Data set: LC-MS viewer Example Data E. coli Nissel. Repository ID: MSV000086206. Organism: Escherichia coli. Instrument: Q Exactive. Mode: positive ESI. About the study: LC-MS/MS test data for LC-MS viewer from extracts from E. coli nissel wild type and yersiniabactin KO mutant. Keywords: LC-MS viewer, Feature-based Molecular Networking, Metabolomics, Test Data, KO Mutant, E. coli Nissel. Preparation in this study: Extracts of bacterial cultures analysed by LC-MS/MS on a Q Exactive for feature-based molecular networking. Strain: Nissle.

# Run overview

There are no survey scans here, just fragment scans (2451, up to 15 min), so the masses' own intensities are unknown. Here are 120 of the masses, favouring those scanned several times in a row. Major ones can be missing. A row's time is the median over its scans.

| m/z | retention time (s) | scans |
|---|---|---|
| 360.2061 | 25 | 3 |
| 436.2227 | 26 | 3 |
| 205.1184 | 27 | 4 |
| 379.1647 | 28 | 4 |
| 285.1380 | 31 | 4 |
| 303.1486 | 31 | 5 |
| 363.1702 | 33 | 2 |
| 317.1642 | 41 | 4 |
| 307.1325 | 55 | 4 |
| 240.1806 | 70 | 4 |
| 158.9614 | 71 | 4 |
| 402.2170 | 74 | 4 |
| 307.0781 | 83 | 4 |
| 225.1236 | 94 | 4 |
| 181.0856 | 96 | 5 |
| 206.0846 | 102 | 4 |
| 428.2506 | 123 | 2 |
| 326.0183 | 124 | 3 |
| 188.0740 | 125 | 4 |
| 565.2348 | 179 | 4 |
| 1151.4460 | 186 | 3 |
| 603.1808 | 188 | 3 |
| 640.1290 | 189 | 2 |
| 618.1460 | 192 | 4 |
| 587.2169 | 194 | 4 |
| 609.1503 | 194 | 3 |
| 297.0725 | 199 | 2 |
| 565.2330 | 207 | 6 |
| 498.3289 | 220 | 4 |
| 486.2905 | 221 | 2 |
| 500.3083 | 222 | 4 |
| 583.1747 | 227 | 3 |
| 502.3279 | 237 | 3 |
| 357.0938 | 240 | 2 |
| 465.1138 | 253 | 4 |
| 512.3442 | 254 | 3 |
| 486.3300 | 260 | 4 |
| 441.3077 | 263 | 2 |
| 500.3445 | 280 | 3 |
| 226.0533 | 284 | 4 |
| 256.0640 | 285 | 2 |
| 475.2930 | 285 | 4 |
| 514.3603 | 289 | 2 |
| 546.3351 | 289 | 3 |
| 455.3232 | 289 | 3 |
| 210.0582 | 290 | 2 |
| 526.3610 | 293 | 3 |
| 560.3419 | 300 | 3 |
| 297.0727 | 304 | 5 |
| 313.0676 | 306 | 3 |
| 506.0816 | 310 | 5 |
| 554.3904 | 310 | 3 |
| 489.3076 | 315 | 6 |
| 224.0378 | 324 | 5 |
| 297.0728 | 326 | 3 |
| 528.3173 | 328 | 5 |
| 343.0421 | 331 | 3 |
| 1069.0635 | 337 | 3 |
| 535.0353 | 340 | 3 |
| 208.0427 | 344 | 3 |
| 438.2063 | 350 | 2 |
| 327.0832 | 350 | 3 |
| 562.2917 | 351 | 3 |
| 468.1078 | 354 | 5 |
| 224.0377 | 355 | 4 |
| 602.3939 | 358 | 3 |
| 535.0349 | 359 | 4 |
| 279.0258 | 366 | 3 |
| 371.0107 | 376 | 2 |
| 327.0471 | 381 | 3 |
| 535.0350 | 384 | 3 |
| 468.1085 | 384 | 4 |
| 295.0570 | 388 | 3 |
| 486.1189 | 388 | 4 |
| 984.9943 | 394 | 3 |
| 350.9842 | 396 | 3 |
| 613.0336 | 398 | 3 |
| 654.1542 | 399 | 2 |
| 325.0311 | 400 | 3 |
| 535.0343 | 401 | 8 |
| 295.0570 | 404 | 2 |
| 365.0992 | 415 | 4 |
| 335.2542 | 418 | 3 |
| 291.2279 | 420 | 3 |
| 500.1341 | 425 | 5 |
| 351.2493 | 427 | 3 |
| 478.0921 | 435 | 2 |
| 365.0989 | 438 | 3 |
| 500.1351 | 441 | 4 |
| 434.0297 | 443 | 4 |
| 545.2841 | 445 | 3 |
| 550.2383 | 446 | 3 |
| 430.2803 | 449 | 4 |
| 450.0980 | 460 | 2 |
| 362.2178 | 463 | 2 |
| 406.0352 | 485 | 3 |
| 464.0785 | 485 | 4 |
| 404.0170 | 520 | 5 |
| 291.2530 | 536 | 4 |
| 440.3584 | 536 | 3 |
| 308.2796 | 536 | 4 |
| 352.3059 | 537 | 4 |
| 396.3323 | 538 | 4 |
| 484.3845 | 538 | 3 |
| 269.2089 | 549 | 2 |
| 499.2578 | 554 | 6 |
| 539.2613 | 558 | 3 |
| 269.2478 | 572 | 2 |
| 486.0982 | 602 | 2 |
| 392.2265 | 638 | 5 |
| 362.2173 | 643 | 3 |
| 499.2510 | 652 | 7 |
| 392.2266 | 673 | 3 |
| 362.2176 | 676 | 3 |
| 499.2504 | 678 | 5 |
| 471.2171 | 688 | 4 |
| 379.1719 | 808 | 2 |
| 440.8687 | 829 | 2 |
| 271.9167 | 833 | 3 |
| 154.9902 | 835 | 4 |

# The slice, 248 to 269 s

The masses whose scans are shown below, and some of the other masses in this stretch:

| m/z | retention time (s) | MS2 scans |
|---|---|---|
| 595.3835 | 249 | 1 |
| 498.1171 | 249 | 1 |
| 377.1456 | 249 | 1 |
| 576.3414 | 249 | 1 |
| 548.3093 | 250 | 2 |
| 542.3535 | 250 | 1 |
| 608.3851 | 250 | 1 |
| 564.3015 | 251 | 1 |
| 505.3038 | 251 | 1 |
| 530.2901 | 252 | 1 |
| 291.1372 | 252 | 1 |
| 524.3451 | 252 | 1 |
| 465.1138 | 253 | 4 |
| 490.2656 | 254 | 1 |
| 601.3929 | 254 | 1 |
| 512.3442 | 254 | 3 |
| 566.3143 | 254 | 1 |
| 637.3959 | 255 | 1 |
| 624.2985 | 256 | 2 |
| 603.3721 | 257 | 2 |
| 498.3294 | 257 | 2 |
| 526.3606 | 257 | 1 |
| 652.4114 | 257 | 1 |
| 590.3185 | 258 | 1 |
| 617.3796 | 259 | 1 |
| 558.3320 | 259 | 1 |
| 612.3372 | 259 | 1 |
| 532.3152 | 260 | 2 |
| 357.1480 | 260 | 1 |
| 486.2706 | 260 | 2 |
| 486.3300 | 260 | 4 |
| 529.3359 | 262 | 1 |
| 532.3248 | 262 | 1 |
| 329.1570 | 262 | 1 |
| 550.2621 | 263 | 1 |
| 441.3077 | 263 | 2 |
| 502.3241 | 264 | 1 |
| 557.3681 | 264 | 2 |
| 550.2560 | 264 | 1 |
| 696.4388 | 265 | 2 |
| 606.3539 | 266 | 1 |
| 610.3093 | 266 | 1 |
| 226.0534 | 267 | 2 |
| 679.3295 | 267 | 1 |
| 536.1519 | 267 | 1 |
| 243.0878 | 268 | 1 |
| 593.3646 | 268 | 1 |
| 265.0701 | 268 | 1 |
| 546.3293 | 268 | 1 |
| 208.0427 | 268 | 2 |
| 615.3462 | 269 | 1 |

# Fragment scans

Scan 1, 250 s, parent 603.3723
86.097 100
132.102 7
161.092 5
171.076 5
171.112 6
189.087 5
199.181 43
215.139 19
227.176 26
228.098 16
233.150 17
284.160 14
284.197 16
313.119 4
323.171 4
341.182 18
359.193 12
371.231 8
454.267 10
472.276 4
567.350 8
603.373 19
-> C27H51N6O9+; most likely C27H50N6O9 as [M+H]+. No structure assigned. (p = 0.90). Likely class: Carboxylic acids and derivatives.
Peak assignments: 603.373 = precursor; 567.350 = C27H47N6O7+ (2 H2O lost); 472.276 = C21H38N5O7+ (C6H13NO2 lost); 454.267 = C21H36N5O6+ (C6H15NO3 lost); 359.193 = C15H27N4O6+; 284.197 = C14H26N3O3+; 284.160 = C13H22N3O4+; 228.098 = C9H14N3O4+; 227.176 = C12H23N2O2+; 215.139 = C10H19N2O3+; 199.181 = C11H23N2O+; 189.087 = C7H13N2O4+; 171.112 = C8H15N2O2+; 171.076 = C7H11N2O3+; 161.092 = C6H13N2O3+; 132.102 = C6H14NO2+; 86.097 = C5H12N+

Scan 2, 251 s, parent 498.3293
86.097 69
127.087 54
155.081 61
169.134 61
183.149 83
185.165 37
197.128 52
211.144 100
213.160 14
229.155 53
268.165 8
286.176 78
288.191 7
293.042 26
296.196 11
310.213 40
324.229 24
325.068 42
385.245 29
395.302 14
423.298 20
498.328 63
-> C24H44N5O6+; most likely C24H43N5O6 as [M+H]+. No structure assigned. (p = 0.99). Likely class: Polypeptides.
Peak assignments: 498.328 = precursor; 423.298 = C22H39N4O4+ (C2H5NO2 lost); 395.302 = C21H39N4O3+ (C3H5NO3 lost); 385.245 = C18H33N4O5+ (C6H11NO lost); 324.229 = C17H30N3O3+ (C7H14N2O3 lost); 310.213 = C16H28N3O3+ (C8H16N2O3 lost); 296.196 = C15H26N3O3+; 288.191 = C13H26N3O4+; 286.176 = C13H24N3O4+; 268.165 = C13H22N3O3+; 229.155 = C11H21N2O3+; 213.160 = C11H21N2O2+; 211.144 = C11H19N2O2+; 197.128 = C10H17N2O2+; 185.165 = C10H21N2O+; 183.149 = C10H19N2O+; 169.134 = C9H17N2O+; 155.081 = C7H11N2O2+; 127.087 = C6H11N2O+; 86.097 = C5H12N+

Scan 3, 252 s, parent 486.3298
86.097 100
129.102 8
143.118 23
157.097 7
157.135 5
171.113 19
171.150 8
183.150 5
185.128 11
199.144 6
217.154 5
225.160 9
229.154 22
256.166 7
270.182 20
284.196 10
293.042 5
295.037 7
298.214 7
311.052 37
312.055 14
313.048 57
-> C23H44N5O6+; most likely C23H43N5O6 as [M+H]+. No structure assigned. This scan alone may not settle the call. (p = 0.73).
Peak assignments: 284.196 = C14H26N3O3+; 270.182 = C13H24N3O3+; 256.166 = C12H22N3O3+; 229.154 = C11H21N2O3+; 225.160 = C12H21N2O2+; 217.154 = C10H21N2O3+; 199.144 = C10H19N2O2+; 185.128 = C9H17N2O2+; 183.150 = C10H19N2O+; 171.150 = C9H19N2O+; 171.113 = C8H15N2O2+; 157.135 = C8H17N2O+; 157.097 = C7H13N2O2+; 143.118 = C7H15N2O+; 129.102 = C6H13N2O+; 86.097 = C5H12N+

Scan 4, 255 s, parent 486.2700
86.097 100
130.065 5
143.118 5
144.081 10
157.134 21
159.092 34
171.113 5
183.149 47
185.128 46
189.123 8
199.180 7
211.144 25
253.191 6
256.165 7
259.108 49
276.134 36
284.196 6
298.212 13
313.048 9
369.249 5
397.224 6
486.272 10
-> C25H36N5O5+; most likely C25H35N5O5 as [M+H]+. No structure assigned. (p = 0.79).
Peak assignments: 486.272 = precursor; 397.224 = C22H29N4O3+ (C3H7NO2 lost); 298.212 = C15H28N3O3+ (C10H8N2O2 lost); 284.196 = C14H26N3O3+; 276.134 = C14H18N3O3+; 259.108 = C14H15N2O3+; 256.165 = C12H22N3O3+; 253.191 = C14H25N2O2+; 211.144 = C11H19N2O2+; 199.180 = C11H23N2O+; 189.123 = C8H17N2O3+; 185.128 = C9H17N2O2+; 183.149 = C10H19N2O+; 171.113 = C8H15N2O2+; 159.092 = C10H11N2+; 157.134 = C8H17N2O+; 144.081 = C10H10N+; 143.118 = C7H15N2O+; 130.065 = C9H8N+; 86.097 = C5H12N+

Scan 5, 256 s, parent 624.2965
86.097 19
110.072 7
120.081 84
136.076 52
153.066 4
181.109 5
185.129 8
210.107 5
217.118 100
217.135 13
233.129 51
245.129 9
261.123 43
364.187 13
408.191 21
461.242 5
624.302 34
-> Low-mass fragments fit 136.076 C8H10NO+, 120.081 C8H10N+, 86.097 C5H12N+.

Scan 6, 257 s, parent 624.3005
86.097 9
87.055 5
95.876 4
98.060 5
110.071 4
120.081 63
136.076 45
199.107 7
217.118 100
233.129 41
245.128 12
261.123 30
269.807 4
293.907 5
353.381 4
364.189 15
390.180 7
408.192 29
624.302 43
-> Low-mass fragments fit 120.081 C8H10N+, 98.060 C5H8NO+, 87.055 C3H7N2O+, 86.097 C5H12N+.

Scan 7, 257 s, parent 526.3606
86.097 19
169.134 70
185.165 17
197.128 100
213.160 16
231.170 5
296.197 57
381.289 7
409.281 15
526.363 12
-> C26H48N5O6+; most likely C26H47N5O6 as [M+H]+. No structure assigned. (p = 0.99). Likely class: Polypeptides.
Peak assignments: 526.363 = precursor; 409.281 = C21H37N4O4+ (C5H11NO2 lost); 296.197 = C15H26N3O3+; 231.170 = C11H23N2O3+; 213.160 = C11H21N2O2+; 197.128 = C10H17N2O2+; 185.165 = C10H21N2O+; 169.134 = C9H17N2O+; 86.097 = C5H12N+

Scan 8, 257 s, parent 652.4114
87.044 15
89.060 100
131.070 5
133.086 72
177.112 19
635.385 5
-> [M+NH4]+ of C28H58O15. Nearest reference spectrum HO-PEG14-OH, O(CCOCCOCCO)CCOCCOCCOCCOCCOCCOCCOCCOCCOCCOCCO; the fit is partial, so an isomer is as likely.
Peak assignments: 177.112 = C8H17O4+; 133.086 = C6H13O3+; 131.070 = C6H11O3+; 89.060 = C4H9O2+; 87.044 = C4H7O2+

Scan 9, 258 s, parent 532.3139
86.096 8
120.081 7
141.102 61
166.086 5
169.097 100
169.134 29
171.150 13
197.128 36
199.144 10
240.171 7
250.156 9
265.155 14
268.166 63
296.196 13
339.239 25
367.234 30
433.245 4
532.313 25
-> Low-mass fragments fit 171.150 C9H19N2O+, 120.081 C8H10N+, 86.096 C5H12N+.

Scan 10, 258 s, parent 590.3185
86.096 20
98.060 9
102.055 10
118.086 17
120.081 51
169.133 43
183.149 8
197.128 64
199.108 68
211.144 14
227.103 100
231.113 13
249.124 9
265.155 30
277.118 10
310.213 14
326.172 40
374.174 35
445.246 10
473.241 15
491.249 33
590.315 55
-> C29H44N5O8+; most likely C29H43N5O8 as [M+H]+. No structure assigned. (p = 1.00). Likely class: Polypeptides.
Peak assignments: 590.315 = precursor; 491.249 = C24H35N4O7+ (C5H9NO lost); 473.241 = C24H33N4O6+ (C5H11NO2 lost); 445.246 = C23H33N4O5+ (C6H11NO3 lost); 374.174 = C21H26O6+•; 326.172 = C15H24N3O5+; 310.213 = C16H28N3O3+; 277.118 = C14H17N2O4+; 265.155 = C14H21N2O3+; 249.124 = C13H17N2O3+; 231.113 = C13H15N2O2+; 227.103 = C10H15N2O4+; 211.144 = C11H19N2O2+; 199.108 = C9H15N2O3+; 197.128 = C10H17N2O2+; 183.149 = C10H19N2O+; 169.133 = C9H17N2O+; 120.081 = C8H10N+; 118.086 = C5H12NO2+; 102.055 = C4H8NO2+; 98.060 = C5H8NO+; 86.096 = C5H12N+
Structure candidates for C29H43N5O8 [M+H]+, most likely first: CC(C)C(N)C(=O)N1CCCC1C(=O)NC(CCC(=O)O)C(=O)NC(Cc1ccccc1)C(=O)NC(C(=O)O)C(C)C (in silico): 21%; other: 79%

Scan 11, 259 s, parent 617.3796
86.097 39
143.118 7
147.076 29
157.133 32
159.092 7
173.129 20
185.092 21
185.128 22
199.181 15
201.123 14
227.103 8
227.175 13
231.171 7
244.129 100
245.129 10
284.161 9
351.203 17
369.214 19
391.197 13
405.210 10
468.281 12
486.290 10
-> Low-mass fragments fit 159.092 C10H11N2+, 147.076 C5H11N2O3+, 143.118 C7H15N2O+, 86.097 C5H12N+.

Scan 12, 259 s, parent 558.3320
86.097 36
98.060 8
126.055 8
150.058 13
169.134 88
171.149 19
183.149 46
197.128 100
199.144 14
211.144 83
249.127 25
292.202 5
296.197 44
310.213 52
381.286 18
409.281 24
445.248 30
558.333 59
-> C26H48N5O6S+; most likely C26H47N5O6S as [M+H]+. No structure assigned. (p = 0.81).
Peak assignments: 558.333 = precursor; 445.248 = C20H37N4O5S+ (C6H11NO lost); 409.281 = C21H37N4O4+ (C5H11NO2S lost); 381.286 = C20H37N4O3+ (C6H11NO3S lost); 310.213 = C16H28N3O3+; 296.197 = C15H26N3O3+; 292.202 = C16H26N3O2+; 211.144 = C11H19N2O2+; 199.144 = C10H19N2O2+; 197.128 = C10H17N2O2+; 183.149 = C10H19N2O+; 171.149 = C9H19N2O+; 169.134 = C9H17N2O+; 150.058 = C5H12NO2S+; 126.055 = C6H8NO2+; 98.060 = C5H8NO+; 86.097 = C5H12N+

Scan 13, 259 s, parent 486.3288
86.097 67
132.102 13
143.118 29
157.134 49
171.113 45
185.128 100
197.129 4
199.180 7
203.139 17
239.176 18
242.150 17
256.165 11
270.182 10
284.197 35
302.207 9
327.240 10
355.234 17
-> C23H44N5O6+; most likely C23H43N5O6 as [M+H]+. No structure assigned. (p = 0.80).
Peak assignments: 355.234 = C17H31N4O4+ (C6H13NO2 lost); 327.240 = C16H31N4O3+ (C7H13NO3 lost); 302.207 = C14H28N3O4+ (C9H16N2O2 lost); 284.197 = C14H26N3O3+; 270.182 = C13H24N3O3+; 256.165 = C12H22N3O3+; 242.150 = C11H20N3O3+; 239.176 = C13H23N2O2+; 203.139 = C9H19N2O3+; 199.180 = C11H23N2O+; 197.129 = C10H17N2O2+; 185.128 = C9H17N2O2+; 171.113 = C8H15N2O2+; 157.134 = C8H17N2O+; 143.118 = C7H15N2O+; 132.102 = C6H14NO2+; 86.097 = C5H12N+

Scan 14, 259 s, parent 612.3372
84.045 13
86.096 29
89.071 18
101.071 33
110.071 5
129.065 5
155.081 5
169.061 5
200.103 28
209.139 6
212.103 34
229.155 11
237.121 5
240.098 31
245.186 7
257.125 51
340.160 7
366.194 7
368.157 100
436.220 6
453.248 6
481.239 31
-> Low-mass fragments fit 169.061 C7H9N2O3+, 101.071 C4H9N2O+, 89.071 C3H9N2O+, 86.096 C5H12N+, 84.045 C4H6NO+.

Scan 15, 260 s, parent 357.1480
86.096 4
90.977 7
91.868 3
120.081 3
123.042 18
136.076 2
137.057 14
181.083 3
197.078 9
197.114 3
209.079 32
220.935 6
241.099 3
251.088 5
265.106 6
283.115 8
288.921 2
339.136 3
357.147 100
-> Mass differences fit H2O to 339.136. Low-mass fragments fit 136.076 C8H10NO+, 120.081 C8H10N+, 86.096 C5H12N+.

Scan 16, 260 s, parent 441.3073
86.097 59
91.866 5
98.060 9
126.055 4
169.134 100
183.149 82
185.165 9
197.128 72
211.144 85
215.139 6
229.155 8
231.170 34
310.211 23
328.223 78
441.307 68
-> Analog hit: diprotin A | CCC(C)C(N)C(=O)N1CCCC1C(=O)NC(C(=O)O)C(C)CC | [M+H]+ | delta +99.0684 | +C5H9NO. So [M+H]+ of C22H40N4O5. The formula is firmer than the structure.
Peak assignments: 441.307 = precursor; 328.223 = C16H30N3O4+ (C6H11NO lost); 310.211 = C16H28N3O3+ (C6H13NO2 lost); 231.170 = C11H23N2O3+; 229.155 = C11H21N2O3+; 215.139 = C10H19N2O3+; 211.144 = C11H19N2O2+; 197.128 = C10H17N2O2+; 185.165 = C10H21N2O+; 183.149 = C10H19N2O+; 169.134 = C9H17N2O+; 126.055 = C6H8NO2+; 98.060 = C5H8NO+; 86.097 = C5H12N+

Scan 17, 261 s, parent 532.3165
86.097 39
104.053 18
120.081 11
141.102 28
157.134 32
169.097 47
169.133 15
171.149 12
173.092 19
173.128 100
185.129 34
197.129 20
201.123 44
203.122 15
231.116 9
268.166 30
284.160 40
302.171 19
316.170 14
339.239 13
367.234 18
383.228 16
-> Low-mass fragments fit 173.092 C7H13N2O3+, 157.134 C8H17N2O+, 120.081 C8H10N+, 86.097 C5H12N+.

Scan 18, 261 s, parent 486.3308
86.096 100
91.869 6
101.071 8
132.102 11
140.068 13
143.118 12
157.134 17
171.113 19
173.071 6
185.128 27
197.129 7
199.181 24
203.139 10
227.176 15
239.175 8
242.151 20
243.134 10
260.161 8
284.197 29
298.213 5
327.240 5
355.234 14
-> C23H44N5O6+; most likely C23H43N5O6 as [M+H]+. No structure assigned. (p = 0.80).
Peak assignments: 355.234 = C17H31N4O4+ (C6H13NO2 lost); 327.240 = C16H31N4O3+ (C7H13NO3 lost); 298.213 = C15H28N3O3+ (C8H16N2O3 lost); 284.197 = C14H26N3O3+; 260.161 = C11H22N3O4+; 243.134 = C11H19N2O4+; 242.151 = C11H20N3O3+; 239.175 = C13H23N2O2+; 227.176 = C12H23N2O2+; 203.139 = C9H19N2O3+; 199.181 = C11H23N2O+; 197.129 = C10H17N2O2+; 185.128 = C9H17N2O2+; 173.071 = C10H9N2O+; 171.113 = C8H15N2O2+; 157.134 = C8H17N2O+; 143.118 = C7H15N2O+; 132.102 = C6H14NO2+; 101.071 = C4H9N2O+; 86.096 = C5H12N+

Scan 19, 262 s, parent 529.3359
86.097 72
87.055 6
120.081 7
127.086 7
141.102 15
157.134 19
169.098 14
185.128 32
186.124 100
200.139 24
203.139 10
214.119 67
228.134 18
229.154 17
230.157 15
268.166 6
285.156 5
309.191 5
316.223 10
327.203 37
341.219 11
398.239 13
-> C24H45N6O7+; most likely C24H44N6O7 as [M+H]+. No structure assigned. (p = 0.90).
Peak assignments: 398.239 = C18H32N5O5+ (C6H13NO2 lost); 341.219 = C16H29N4O4+ (C8H16N2O3 lost); 327.203 = C15H27N4O4+; 316.223 = C15H30N3O4+; 285.156 = C12H21N4O4+; 268.166 = C13H22N3O3+; 229.154 = C11H21N2O3+; 228.134 = C10H18N3O3+; 214.119 = C9H16N3O3+; 203.139 = C9H19N2O3+; 200.139 = C9H18N3O2+; 186.124 = C8H16N3O2+; 185.128 = C9H17N2O2+; 169.098 = C8H13N2O2+; 157.134 = C8H17N2O+; 141.102 = C7H13N2O+; 127.086 = C6H11N2O+; 120.081 = C8H10N+; 87.055 = C3H7N2O+; 86.097 = C5H12N+

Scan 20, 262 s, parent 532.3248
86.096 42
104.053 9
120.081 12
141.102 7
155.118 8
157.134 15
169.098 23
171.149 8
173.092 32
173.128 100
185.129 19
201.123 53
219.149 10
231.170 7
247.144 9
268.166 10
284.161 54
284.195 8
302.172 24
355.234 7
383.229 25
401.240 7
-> Low-mass fragments fit 157.134 C8H17N2O+, 155.118 C8H15N2O+, 141.102 C7H13N2O+, 120.081 C8H10N+, 86.096 C5H12N+.

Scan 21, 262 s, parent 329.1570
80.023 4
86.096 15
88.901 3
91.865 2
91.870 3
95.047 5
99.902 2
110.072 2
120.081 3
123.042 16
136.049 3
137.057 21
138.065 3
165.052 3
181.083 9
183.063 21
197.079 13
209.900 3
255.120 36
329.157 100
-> Low-mass fragments fit 120.081 C8H10N+, 86.096 C5H12N+, 80.023 C3H2N3+.

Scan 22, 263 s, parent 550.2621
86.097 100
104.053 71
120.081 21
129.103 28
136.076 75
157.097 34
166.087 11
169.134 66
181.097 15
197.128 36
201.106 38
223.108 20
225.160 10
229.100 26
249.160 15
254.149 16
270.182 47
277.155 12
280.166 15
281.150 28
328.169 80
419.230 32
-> Low-mass fragments fit 157.097 C7H13N2O2+, 136.076 C8H10NO+, 129.103 C6H13N2O+, 120.081 C8H10N+, 86.097 C5H12N+.

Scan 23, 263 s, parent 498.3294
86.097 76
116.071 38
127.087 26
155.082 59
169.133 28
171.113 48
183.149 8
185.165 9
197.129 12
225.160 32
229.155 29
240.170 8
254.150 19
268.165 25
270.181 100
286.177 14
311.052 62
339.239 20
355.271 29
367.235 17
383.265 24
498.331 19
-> C24H44N5O6+; most likely C24H43N5O6 as [M+H]+. No structure assigned. (p = 0.84). Likely class: Polypeptides. This scan alone may not settle the call.
Peak assignments: 498.331 = precursor; 383.265 = C19H35N4O4+ (C5H9NO2 lost); 367.235 = C18H31N4O4+ (C6H13NO2 lost); 355.271 = C18H35N4O3+ (C6H9NO3 lost); 339.239 = C17H31N4O3+ (C7H13NO3 lost); 286.177 = C13H24N3O4+; 270.181 = C13H24N3O3+; 268.165 = C13H22N3O3+; 254.150 = C12H20N3O3+; 240.170 = C12H22N3O2+; 229.155 = C11H21N2O3+; 225.160 = C12H21N2O2+; 197.129 = C10H17N2O2+; 185.165 = C10H21N2O+; 183.149 = C10H19N2O+; 171.113 = C8H15N2O2+; 169.133 = C9H17N2O+; 155.082 = C7H11N2O2+; 127.087 = C6H11N2O+; 116.071 = C5H10NO2+; 86.097 = C5H12N+

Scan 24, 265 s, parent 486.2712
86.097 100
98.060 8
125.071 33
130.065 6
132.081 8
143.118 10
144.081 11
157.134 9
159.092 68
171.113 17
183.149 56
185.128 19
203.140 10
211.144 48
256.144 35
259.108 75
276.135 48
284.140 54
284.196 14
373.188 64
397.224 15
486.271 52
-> C25H36N5O5+; most likely C25H35N5O5 as [M+H]+. No structure assigned. (p = 0.77).
Peak assignments: 486.271 = precursor; 397.224 = C22H29N4O3+ (C3H7NO2 lost); 373.188 = C19H25N4O4+ (C6H11NO lost); 284.196 = C14H26N3O3+; 284.140 = C16H18N3O2+; 276.135 = C14H18N3O3+; 259.108 = C14H15N2O3+; 256.144 = C15H18N3O+; 211.144 = C11H19N2O2+; 203.140 = C9H19N2O3+; 185.128 = C9H17N2O2+; 183.149 = C10H19N2O+; 171.113 = C8H15N2O2+; 159.092 = C10H11N2+; 157.134 = C8H17N2O+; 144.081 = C10H10N+; 143.118 = C7H15N2O+; 132.081 = C9H10N+; 130.065 = C9H8N+; 125.071 = C6H9N2O+; 98.060 = C5H8NO+; 86.097 = C5H12N+

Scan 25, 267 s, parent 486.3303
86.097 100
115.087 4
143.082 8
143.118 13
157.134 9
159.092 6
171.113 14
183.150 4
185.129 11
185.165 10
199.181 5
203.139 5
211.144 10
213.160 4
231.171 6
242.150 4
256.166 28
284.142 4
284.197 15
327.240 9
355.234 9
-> C23H44N5O6+; most likely C23H43N5O6 as [M+H]+. No structure assigned. This scan alone may not settle the call. (p = 0.88).
Peak assignments: 355.234 = C17H31N4O4+ (C6H13NO2 lost); 327.240 = C16H31N4O3+ (C7H13NO3 lost); 284.197 = C14H26N3O3+; 256.166 = C12H22N3O3+; 242.150 = C11H20N3O3+; 231.171 = C11H23N2O3+; 213.160 = C11H21N2O2+; 211.144 = C11H19N2O2+; 203.139 = C9H19N2O3+; 199.181 = C11H23N2O+; 185.165 = C10H21N2O+; 185.129 = C9H17N2O2+; 183.150 = C10H19N2O+; 171.113 = C8H15N2O2+; 159.092 = C10H11N2+; 157.134 = C8H17N2O+; 143.118 = C7H15N2O+; 143.082 = C6H11N2O2+; 115.087 = C5H11N2O+; 86.097 = C5H12N+

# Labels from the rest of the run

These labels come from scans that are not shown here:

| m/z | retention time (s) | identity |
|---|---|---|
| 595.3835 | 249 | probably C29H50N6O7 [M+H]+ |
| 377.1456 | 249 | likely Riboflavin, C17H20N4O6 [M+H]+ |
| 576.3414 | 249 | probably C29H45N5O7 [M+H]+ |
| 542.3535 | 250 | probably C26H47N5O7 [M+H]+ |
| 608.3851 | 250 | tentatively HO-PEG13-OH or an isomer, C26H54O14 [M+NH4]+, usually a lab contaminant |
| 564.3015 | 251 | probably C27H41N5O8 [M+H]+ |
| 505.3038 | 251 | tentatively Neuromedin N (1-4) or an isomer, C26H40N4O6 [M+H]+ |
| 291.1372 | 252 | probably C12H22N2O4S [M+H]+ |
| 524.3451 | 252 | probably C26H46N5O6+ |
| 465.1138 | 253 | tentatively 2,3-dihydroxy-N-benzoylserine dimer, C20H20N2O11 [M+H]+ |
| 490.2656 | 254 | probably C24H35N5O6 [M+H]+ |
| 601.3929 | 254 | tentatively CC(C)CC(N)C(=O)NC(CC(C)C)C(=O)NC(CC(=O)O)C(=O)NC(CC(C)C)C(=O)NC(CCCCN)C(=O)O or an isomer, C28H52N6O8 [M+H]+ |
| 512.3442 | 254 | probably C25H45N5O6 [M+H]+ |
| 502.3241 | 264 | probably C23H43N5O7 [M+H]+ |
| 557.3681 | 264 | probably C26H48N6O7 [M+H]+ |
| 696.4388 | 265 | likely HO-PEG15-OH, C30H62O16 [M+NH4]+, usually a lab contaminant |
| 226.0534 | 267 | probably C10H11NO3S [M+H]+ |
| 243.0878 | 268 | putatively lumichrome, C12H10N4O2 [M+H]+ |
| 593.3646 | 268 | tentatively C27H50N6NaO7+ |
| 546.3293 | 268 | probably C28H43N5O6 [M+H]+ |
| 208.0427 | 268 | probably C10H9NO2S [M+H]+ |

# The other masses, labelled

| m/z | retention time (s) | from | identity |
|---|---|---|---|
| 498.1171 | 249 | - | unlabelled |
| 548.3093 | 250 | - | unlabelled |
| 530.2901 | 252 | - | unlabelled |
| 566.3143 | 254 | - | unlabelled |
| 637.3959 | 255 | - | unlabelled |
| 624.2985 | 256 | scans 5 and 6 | unlabelled |
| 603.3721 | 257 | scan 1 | probably C27H50N6O9 [M+H]+ |
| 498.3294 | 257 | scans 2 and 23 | probably C24H43N5O6 [M+H]+ |
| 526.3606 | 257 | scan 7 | probably C26H47N5O6 [M+H]+ |
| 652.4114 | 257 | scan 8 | tentatively HO-PEG14-OH or an isomer, C28H58O15 [M+NH4]+, usually a lab contaminant |
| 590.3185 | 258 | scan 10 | probably C29H43N5O8 [M+H]+ |
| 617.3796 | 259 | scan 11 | unlabelled |
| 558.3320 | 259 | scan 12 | probably C26H47N5O6S [M+H]+ |
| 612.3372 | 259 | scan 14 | unlabelled |
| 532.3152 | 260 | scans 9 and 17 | unlabelled |
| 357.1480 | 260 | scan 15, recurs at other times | unlabelled (perhaps background, or a peak's tail) |
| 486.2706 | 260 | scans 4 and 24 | probably C25H35N5O5 [M+H]+ |
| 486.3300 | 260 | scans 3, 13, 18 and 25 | probably C23H43N5O6 [M+H]+ |
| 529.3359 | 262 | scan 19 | probably C24H44N6O7 [M+H]+ |
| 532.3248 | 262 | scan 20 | unlabelled |
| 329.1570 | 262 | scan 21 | unlabelled |
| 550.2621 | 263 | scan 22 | unlabelled |
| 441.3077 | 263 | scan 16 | probably C22H40N4O5 [M+H]+ |
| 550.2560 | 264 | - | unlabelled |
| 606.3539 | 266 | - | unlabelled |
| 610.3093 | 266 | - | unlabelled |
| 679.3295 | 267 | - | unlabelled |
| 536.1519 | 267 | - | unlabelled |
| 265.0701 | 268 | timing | probably [M+Na]+ of the molecule that gives 243.0878 (putatively lumichrome) |
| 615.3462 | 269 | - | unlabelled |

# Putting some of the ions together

- At 268 s, 2 masses probably come from one molecule, putatively lumichrome (C12H10N4O2): 243.0878 [M+H]+ and 265.0701 [M+Na]+.